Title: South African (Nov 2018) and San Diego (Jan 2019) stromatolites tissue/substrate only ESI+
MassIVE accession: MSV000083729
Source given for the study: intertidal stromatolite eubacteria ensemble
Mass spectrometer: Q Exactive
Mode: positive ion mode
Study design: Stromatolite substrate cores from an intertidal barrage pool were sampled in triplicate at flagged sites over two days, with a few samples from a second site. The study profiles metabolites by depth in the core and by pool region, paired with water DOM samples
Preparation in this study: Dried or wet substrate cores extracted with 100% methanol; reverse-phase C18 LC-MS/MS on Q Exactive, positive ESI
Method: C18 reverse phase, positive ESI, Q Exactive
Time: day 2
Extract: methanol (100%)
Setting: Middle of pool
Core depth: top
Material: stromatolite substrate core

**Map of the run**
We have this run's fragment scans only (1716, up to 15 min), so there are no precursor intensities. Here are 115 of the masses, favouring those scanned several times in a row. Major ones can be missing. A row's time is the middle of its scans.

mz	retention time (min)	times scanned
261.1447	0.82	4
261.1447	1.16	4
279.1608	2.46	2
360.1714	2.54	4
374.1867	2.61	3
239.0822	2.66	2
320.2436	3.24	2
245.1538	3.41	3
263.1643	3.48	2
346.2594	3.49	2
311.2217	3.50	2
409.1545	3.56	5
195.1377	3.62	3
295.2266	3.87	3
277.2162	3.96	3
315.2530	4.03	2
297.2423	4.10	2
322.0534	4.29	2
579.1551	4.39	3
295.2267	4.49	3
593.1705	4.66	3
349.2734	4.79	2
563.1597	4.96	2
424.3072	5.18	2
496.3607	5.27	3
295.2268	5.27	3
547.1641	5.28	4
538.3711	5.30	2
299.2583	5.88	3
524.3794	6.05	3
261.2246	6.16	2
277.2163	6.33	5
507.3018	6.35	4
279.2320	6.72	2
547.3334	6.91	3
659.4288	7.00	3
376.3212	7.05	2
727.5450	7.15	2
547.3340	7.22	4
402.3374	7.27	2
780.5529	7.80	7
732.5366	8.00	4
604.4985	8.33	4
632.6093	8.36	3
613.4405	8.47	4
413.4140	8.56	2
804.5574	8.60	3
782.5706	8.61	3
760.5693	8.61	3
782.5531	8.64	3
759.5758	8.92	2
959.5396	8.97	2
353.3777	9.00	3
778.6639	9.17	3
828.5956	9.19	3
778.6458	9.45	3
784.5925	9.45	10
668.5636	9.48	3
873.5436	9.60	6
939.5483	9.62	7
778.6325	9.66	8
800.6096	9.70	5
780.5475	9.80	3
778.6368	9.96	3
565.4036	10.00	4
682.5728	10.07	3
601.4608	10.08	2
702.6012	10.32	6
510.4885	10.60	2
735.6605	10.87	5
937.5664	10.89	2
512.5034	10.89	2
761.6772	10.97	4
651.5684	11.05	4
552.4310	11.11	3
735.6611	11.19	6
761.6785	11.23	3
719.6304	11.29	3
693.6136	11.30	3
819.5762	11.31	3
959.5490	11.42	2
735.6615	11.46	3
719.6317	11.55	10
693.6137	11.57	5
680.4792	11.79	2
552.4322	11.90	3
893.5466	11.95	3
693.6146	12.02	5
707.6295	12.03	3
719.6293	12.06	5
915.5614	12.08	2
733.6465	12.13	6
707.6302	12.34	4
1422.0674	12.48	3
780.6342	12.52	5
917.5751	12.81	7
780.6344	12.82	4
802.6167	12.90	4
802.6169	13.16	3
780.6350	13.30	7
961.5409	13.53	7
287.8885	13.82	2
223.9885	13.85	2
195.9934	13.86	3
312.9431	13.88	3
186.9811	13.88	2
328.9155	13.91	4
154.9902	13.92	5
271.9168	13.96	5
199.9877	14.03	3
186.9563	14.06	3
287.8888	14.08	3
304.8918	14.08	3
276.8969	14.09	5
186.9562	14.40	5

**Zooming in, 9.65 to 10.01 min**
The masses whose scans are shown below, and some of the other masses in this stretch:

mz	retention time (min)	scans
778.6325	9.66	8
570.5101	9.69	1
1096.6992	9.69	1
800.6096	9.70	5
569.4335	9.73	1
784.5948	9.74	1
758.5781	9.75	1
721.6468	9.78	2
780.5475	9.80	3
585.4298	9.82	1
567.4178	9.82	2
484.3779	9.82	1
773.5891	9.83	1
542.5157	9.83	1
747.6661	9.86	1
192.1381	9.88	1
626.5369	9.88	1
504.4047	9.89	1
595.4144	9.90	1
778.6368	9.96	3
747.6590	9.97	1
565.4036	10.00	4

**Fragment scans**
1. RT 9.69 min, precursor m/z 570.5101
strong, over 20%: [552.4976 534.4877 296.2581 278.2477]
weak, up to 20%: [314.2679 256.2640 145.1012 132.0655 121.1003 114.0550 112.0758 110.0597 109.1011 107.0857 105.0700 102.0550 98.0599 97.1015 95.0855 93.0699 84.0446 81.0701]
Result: Tentatively the lipid Cer 34:1;O4 (C34H67NO5, [M+H]+).
Annotated peaks:
81.0701: C6H9+
84.0446: C4H6NO+
93.0699: C7H9+
95.0855: C7H11+
97.1015: C7H13+
98.0599: C5H8NO+
102.0550: C4H8NO2+
105.0700: C8H9+
107.0857: C8H11+
109.1011: C8H13+
110.0597: C6H8NO+
112.0758: C6H10NO+
114.0550: C5H8NO2+
121.1003: C9H13+
132.0655: C5H10NO3+
145.1012: C11H13+
256.2640: C16H34NO+
278.2477: C18H32NO+
296.2581: C18H34NO2+
314.2679: C18H36NO3+
534.4877: C34H64NO3+ loss of 2 H2O
552.4976: C34H66NO4+ loss of H2O

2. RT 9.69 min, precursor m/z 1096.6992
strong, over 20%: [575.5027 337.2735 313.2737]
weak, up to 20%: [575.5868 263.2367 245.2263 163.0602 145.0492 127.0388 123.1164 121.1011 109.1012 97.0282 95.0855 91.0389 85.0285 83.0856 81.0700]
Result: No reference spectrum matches. No formula scored well. By mass alone: 163.0602 C6H11O5+, 127.0388 C6H7O3+, 109.1012 C8H13+, 97.0282 C5H5O2+, 95.0855 C7H11+, 91.0389 C3H7O3+, 85.0285 C4H5O2+, 83.0856 C6H11+, 81.0700 C6H9+. Possible markers: 163.0602 (hexose oxonium).

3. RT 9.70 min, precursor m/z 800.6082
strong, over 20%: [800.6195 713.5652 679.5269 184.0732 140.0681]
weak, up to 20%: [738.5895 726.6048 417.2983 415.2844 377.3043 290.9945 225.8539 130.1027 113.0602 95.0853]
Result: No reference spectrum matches. No formula scored well. By mass alone: 113.0602 C6H9O2+, 95.0853 C7H11+.

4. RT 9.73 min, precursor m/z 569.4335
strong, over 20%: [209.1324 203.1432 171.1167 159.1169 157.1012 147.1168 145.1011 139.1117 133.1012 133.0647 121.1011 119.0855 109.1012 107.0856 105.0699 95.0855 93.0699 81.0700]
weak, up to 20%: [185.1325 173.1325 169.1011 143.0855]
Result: Tentative composition C40H57O2+.
Annotated peaks:
81.0700: C6H9+
93.0699: C7H9+
95.0855: C7H11+
105.0699: C8H9+
107.0856: C8H11+
109.1012: C8H13+
119.0855: C9H11+
121.1011: C9H13+
133.0647: C9H9O+
133.1012: C10H13+
139.1117: C9H15O+
143.0855: C11H11+
145.1011: C11H13+
147.1168: C11H15+
157.1012: C12H13+
159.1169: C12H15+
169.1011: C13H13+
171.1167: C13H15+
173.1325: C13H17+
185.1325: C14H17+
203.1432: C14H19O+
209.1324: C16H17+

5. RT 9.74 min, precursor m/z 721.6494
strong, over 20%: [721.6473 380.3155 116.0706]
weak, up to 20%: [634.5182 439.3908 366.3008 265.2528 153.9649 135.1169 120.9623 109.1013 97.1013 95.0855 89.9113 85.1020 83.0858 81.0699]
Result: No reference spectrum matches. No formula scored well. By mass alone: 135.1169 C10H15+, 116.0706 C5H10NO2+, 109.1013 C8H13+, 97.1013 C7H13+, 95.0855 C7H11+, 83.0858 C6H11+, 81.0699 C6H9+.

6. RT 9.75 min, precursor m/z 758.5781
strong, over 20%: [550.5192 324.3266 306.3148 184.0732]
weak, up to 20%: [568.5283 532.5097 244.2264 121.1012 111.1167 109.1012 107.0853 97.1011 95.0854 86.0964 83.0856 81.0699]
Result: Ion C42H80NO10+; neutral C42H79NO10, RDBE 4; structure open.
Annotated peaks:
81.0699: C6H9+
83.0856: C6H11+
86.0964: C5H12N+
95.0854: C7H11+
109.1012: C8H13+
244.2264: C14H30NO2+
306.3148: C21H40N+
324.3266: C21H42NO+
532.5097: C35H66NO2+
550.5192: C35H68NO3+
568.5283: C35H70NO4+

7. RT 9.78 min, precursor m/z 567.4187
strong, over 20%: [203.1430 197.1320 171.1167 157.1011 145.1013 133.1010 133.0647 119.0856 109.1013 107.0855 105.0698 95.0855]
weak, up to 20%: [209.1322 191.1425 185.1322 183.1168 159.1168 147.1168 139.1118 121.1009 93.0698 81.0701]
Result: C40H55O2+; most likely C40H54O2 as [M+H]+. No structure assigned. Likely class: Prenol lipids.
Candidates for C40H54O2 [M+H]+, with the chance of each:
0.17 3'-Hydroxyechinenone, CC(C=CC=C(C)C=CC1=C(C)CC(O)CC1(C)C)=CC=CC=C(C)C=CC=C(C)C=CC1=C(C)C(=O)CCC1(C)C
0.10 4'-hydroxyechinenone, CC(C=CC=C(C)C=CC1=C(C)C(=O)CCC1(C)C)=CC=CC=C(C)C=CC=C(C)C=CC1=C(C)C(O)CCC1(C)C
0.04 CC(C=CC=C(C)C=CC1=C(C)C(=O)CCC1(C)C)=CC=CC=C(C)C=CC=C(C)C=CC1=C(C)CCC(O)C1(C)C
0.69 something else
Annotated peaks:
81.0701: C6H9+
93.0698: C7H9+
95.0855: C7H11+
105.0698: C8H9+
107.0855: C8H11+
109.1013: C8H13+
119.0856: C9H11+
121.1009: C9H13+
133.0647: C9H9O+
133.1010: C10H13+
139.1118: C9H15O+
145.1013: C11H13+
147.1168: C11H15+
157.1011: C12H13+
159.1168: C12H15+
171.1167: C13H15+
183.1168: C14H15+
185.1322: C14H17+
191.1425: C13H19O+
197.1320: C15H17+
203.1430: C14H19O+
209.1322: C16H17+

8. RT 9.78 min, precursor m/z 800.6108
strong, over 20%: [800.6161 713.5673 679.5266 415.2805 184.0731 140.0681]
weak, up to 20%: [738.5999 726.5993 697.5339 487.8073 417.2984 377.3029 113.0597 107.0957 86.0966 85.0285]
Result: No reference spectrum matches. No formula scored well. By mass alone: 113.0597 C6H9O2+, 86.0966 C5H12N+, 85.0285 C4H5O2+.

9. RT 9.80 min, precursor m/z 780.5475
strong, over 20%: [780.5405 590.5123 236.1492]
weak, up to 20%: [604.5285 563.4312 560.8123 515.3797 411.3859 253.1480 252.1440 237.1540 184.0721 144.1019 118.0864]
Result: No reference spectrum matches. No formula scored well. By mass alone: 144.1019 C7H14NO2+, 118.0864 C5H12NO2+.

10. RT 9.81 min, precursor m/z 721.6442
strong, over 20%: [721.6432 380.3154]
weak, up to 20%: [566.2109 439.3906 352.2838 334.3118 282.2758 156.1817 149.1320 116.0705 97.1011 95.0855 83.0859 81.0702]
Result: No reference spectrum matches. Tentative formulas, best first: C44H85N2O5+, score 0.44. By mass alone: 149.1320 C11H17+, 116.0705 C5H10NO2+, 97.1011 C7H13+, 95.0855 C7H11+, 83.0859 C6H11+, 81.0702 C6H9+.

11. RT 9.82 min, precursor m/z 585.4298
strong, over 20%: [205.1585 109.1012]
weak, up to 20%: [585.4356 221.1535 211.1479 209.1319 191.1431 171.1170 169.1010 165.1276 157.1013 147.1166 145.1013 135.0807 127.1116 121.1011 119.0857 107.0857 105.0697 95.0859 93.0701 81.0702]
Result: C40H57O3+; most likely C40H56O3 as [M+H]+. No structure assigned. Likely class: Prenol lipids.
Candidates for C40H56O3 [M+H]+, with the chance of each:
0.08 CC(=O)CCCC(C)(C)C(=O)C=CC(C)=CC=CC(C)=CC=CC=C(C)C=CC=C(C)C=CC12OC1(C)CCCC2(C)C
0.07 CC(C#CC1=C(C)CC(O)CC1(C)C)=CCCC(C)=CC=CC=C(C)C=CC=C(C)C=CC12OC1(C)CC(O)CC2(C)C
0.05 capsanthin, CC(C=CC=C(C)C=CC(=O)C1(C)CC(O)CC1(C)C)=CC=CC=C(C)C=CC=C(C)C=CC1=C(C)CC(O)CC1(C)C
0.80 something else
Annotated peaks:
81.0702: C6H9+
93.0701: C7H9+
95.0859: C7H11+
105.0697: C8H9+
107.0857: C8H11+
109.1012: C8H13+
119.0857: C9H11+
121.1011: C9H13+
127.1116: C8H15O+
135.0807: C9H11O+
145.1013: C11H13+
147.1166: C11H15+
157.1013: C12H13+
165.1276: C11H17O+
169.1010: C13H13+
171.1170: C13H15+
191.1431: C13H19O+
205.1585: C14H21O+
209.1319: C16H17+
211.1479: C16H19+
221.1535: C14H21O2+
585.4356: precursor

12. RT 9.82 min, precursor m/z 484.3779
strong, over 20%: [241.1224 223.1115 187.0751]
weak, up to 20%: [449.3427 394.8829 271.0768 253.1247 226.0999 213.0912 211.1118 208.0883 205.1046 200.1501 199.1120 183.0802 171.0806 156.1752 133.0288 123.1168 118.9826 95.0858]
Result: C31H50NO3+; most likely C31H46O3 as [M+NH4]+. No structure assigned.
Candidates for C31H46O3 [M+NH4]+, with the chance of each:
0.11 omega-hydroxyphylloquinone, CC(=CCC1=C(C)C(=O)c2ccccc2C1=O)CCCC(C)CCCC(C)CCCC(C)CO
0.11 Phytonadione epoxide, (E,2S,3R)-, CC(=CCC12OC1(C)C(=O)c1ccccc1C2=O)CCCC(C)CCCC(C)CCCC(C)C
0.04 CC(=CCC1=C(C)C(=O)c2ccccc2C1=O)CC(O)CC(C)CCCC(C)CCCC(C)C
0.03 CC1=C(CC2OC2(C)CCCC(C)CCCC(C)CCCC(C)C)C(=O)c2ccccc2C1=O
0.71 something else
Annotated peaks:
95.0858: C7H11+
123.1168: C9H15+
133.0288: C8H5O2+
156.1752: C10H22N+
171.0806: C12H11O+
183.0802: C13H11O+
187.0751: C12H11O2+
199.1120: C14H15O+
211.1118: C15H15O+
213.0912: C14H13O2+
223.1115: C16H15O+
241.1224: C16H17O2+
449.3427: C31H45O2+ loss of H2O + NH3

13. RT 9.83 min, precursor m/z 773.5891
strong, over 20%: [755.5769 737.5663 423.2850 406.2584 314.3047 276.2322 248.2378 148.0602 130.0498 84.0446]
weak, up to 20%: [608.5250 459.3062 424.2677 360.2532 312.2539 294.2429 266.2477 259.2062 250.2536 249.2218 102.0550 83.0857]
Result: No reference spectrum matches. No formula scored well. Neutral losses: H2O to 755.5769, 2 H2O to 737.5663. By mass alone: 130.0498 C5H8NO3+, 102.0550 C4H8NO2+, 84.0446 C4H6NO+, 83.0857 C6H11+. Possible markers: 84.0446 (glutamate or glutamine fragment).

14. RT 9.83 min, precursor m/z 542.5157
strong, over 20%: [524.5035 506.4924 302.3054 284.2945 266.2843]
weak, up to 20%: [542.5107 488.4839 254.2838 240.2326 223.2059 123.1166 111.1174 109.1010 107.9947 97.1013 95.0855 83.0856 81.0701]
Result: C33H68NO4+; most likely C33H67NO4 as [M+H]+. No structure assigned. Likely class: Sphingolipids.
Annotated peaks:
81.0701: C6H9+
83.0856: C6H11+
95.0855: C7H11+
97.1013: C7H13+
109.1010: C8H13+
111.1174: C8H15+
123.1166: C9H15+
240.2326: C15H30NO+
254.2838: C17H36N+
266.2843: C18H36N+
284.2945: C18H38NO+
302.3054: C18H40NO2+
488.4839: C33H62NO+ loss of 3 H2O
506.4924: C33H64NO2+ loss of 2 H2O
524.5035: C33H66NO3+ loss of H2O
542.5107: precursor

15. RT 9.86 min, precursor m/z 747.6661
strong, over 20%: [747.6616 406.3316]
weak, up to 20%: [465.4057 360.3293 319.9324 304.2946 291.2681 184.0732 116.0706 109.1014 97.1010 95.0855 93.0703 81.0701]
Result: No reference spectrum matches. No formula scored well. By mass alone: 116.0706 C5H10NO2+, 109.1014 C8H13+, 97.1010 C7H13+, 95.0855 C7H11+, 93.0703 C7H9+, 81.0701 C6H9+.

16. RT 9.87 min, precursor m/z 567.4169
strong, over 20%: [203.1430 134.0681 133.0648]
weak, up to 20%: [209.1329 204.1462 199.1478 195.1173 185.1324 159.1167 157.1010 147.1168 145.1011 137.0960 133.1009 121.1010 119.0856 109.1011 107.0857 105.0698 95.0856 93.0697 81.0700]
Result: C40H55O2+; most likely C40H54O2 as [M+H]+. No structure assigned. Likely class: Prenol lipids.
Candidates for C40H54O2 [M+H]+, with the chance of each:
0.17 3'-Hydroxyechinenone, CC(C=CC=C(C)C=CC1=C(C)CC(O)CC1(C)C)=CC=CC=C(C)C=CC=C(C)C=CC1=C(C)C(=O)CCC1(C)C
0.10 4'-hydroxyechinenone, CC(C=CC=C(C)C=CC1=C(C)C(=O)CCC1(C)C)=CC=CC=C(C)C=CC=C(C)C=CC1=C(C)C(O)CCC1(C)C
0.04 CC(C=CC=C(C)C=CC1=C(C)C(=O)CCC1(C)C)=CC=CC=C(C)C=CC=C(C)C=CC1=C(C)CCC(O)C1(C)C
0.69 something else
Annotated peaks:
81.0700: C6H9+
93.0697: C7H9+
95.0856: C7H11+
105.0698: C8H9+
107.0857: C8H11+
109.1011: C8H13+
119.0856: C9H11+
121.1010: C9H13+
133.0648: C9H9O+
133.1009: C10H13+
137.0960: C9H13O+
145.1011: C11H13+
147.1168: C11H15+
157.1010: C12H13+
159.1167: C12H15+
185.1324: C14H17+
195.1173: C15H15+
199.1478: C15H19+
203.1430: C14H19O+
209.1329: C16H17+

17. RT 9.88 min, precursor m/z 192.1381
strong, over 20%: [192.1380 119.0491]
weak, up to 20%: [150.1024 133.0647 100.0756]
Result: Composition C12H18NO+; not identified further. Likely class: Benzene and substituted derivatives.
Annotated peaks:
100.0756: C5H10NO+ loss of C7H8
119.0491: C8H7O+ loss of C4H11N
133.0647: C9H9O+ loss of C3H9N
192.1380: precursor

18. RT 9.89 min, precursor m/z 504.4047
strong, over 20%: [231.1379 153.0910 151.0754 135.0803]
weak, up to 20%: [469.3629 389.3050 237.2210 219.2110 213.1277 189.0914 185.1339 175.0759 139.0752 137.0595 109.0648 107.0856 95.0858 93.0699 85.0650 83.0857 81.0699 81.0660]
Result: Composition C31H54NO4+; not identified further.
Annotated peaks:
81.0699: C6H9+
93.0699: C7H9+
95.0858: C7H11+
135.0803: C9H11O+
139.0752: C8H11O2+
151.0754: C9H11O2+
153.0910: C9H13O2+
175.0759: C11H11O2+
189.0914: C12H13O2+
213.1277: C15H17O+
219.2110: C16H27+
231.1379: C15H19O2+
237.2210: C16H29O+
389.3050: C25H41O3+

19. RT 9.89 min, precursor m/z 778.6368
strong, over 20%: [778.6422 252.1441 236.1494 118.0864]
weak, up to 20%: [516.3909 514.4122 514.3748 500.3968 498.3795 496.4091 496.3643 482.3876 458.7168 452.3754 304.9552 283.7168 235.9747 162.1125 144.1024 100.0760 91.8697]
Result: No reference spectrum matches. No formula scored well. By mass alone: 162.1125 C7H16NO3+, 144.1024 C7H14NO2+, 118.0864 C5H12NO2+, 100.0760 C5H10NO+.

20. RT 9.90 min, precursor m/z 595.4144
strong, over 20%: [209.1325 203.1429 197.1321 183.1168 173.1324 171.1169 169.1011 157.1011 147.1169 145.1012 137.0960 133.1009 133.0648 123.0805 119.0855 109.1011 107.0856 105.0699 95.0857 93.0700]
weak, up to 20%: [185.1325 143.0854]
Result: Tentative composition C41H55O3+.
Annotated peaks:
93.0700: C7H9+
95.0857: C7H11+
105.0699: C8H9+
107.0856: C8H11+
109.1011: C8H13+
119.0855: C9H11+
123.0805: C8H11O+
133.0648: C9H9O+
133.1009: C10H13+
137.0960: C9H13O+
143.0854: C11H11+
145.1012: C11H13+
147.1169: C11H15+
157.1011: C12H13+
169.1011: C13H13+
171.1169: C13H15+
173.1324: C13H17+
183.1168: C14H15+
185.1325: C14H17+
197.1321: C15H17+
203.1429: C14H19O+
209.1325: C16H17+

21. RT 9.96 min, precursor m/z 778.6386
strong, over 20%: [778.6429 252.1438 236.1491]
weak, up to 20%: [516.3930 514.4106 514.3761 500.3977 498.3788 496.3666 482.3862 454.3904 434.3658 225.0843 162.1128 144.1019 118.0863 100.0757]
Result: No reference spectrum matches. No formula scored well. By mass alone: 144.1019 C7H14NO2+, 118.0863 C5H12NO2+, 100.0757 C5H10NO+.

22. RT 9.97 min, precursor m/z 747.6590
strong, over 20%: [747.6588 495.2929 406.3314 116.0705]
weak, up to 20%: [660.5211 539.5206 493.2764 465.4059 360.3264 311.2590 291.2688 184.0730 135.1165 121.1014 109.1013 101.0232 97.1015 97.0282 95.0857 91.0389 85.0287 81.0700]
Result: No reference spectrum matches. No formula scored well. By mass alone: 135.1165 C10H15+, 121.1014 C9H13+, 116.0705 C5H10NO2+, 109.1013 C8H13+, 101.0232 C4H5O3+, 97.1015 C7H13+, 97.0282 C5H5O2+, 95.0857 C7H11+, 91.0389 C3H7O3+, 85.0287 C4H5O2+, 81.0700 C6H9+.

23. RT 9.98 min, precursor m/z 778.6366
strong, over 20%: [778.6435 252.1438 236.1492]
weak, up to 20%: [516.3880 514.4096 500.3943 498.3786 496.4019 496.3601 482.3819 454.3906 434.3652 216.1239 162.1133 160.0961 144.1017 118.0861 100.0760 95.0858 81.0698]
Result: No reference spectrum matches. No formula scored well. By mass alone: 144.1017 C7H14NO2+, 118.0861 C5H12NO2+.

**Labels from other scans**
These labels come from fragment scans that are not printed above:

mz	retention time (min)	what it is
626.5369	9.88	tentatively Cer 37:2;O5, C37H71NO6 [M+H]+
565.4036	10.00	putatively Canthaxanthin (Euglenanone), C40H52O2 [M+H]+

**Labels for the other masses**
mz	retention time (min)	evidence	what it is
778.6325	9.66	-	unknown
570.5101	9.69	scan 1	tentatively Cer 34:1;O4, C34H67NO5 [M+H]+
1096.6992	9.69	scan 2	unknown
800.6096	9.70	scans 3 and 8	unknown
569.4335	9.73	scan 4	tentatively C40H57O2+
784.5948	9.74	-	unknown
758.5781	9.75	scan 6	C42H80NO10+
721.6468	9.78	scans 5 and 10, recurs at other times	unknown (perhaps background, or a peak's tail)
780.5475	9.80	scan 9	unknown
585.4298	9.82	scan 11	probably C40H56O3 [M+H]+
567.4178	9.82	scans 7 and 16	probably C40H54O2 [M+H]+
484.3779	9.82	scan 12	probably C31H46O3 [M+NH4]+
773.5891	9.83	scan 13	unknown
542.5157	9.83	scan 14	probably C33H67NO4 [M+H]+
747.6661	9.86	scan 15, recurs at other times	unknown (perhaps background, or a peak's tail)
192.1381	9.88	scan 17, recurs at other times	C12H18NO+ (perhaps background, or a peak's tail)
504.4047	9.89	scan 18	C31H54NO4+
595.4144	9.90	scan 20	tentatively C41H55O3+
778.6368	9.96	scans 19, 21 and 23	unknown
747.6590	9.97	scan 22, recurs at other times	unknown (perhaps background, or a peak's tail)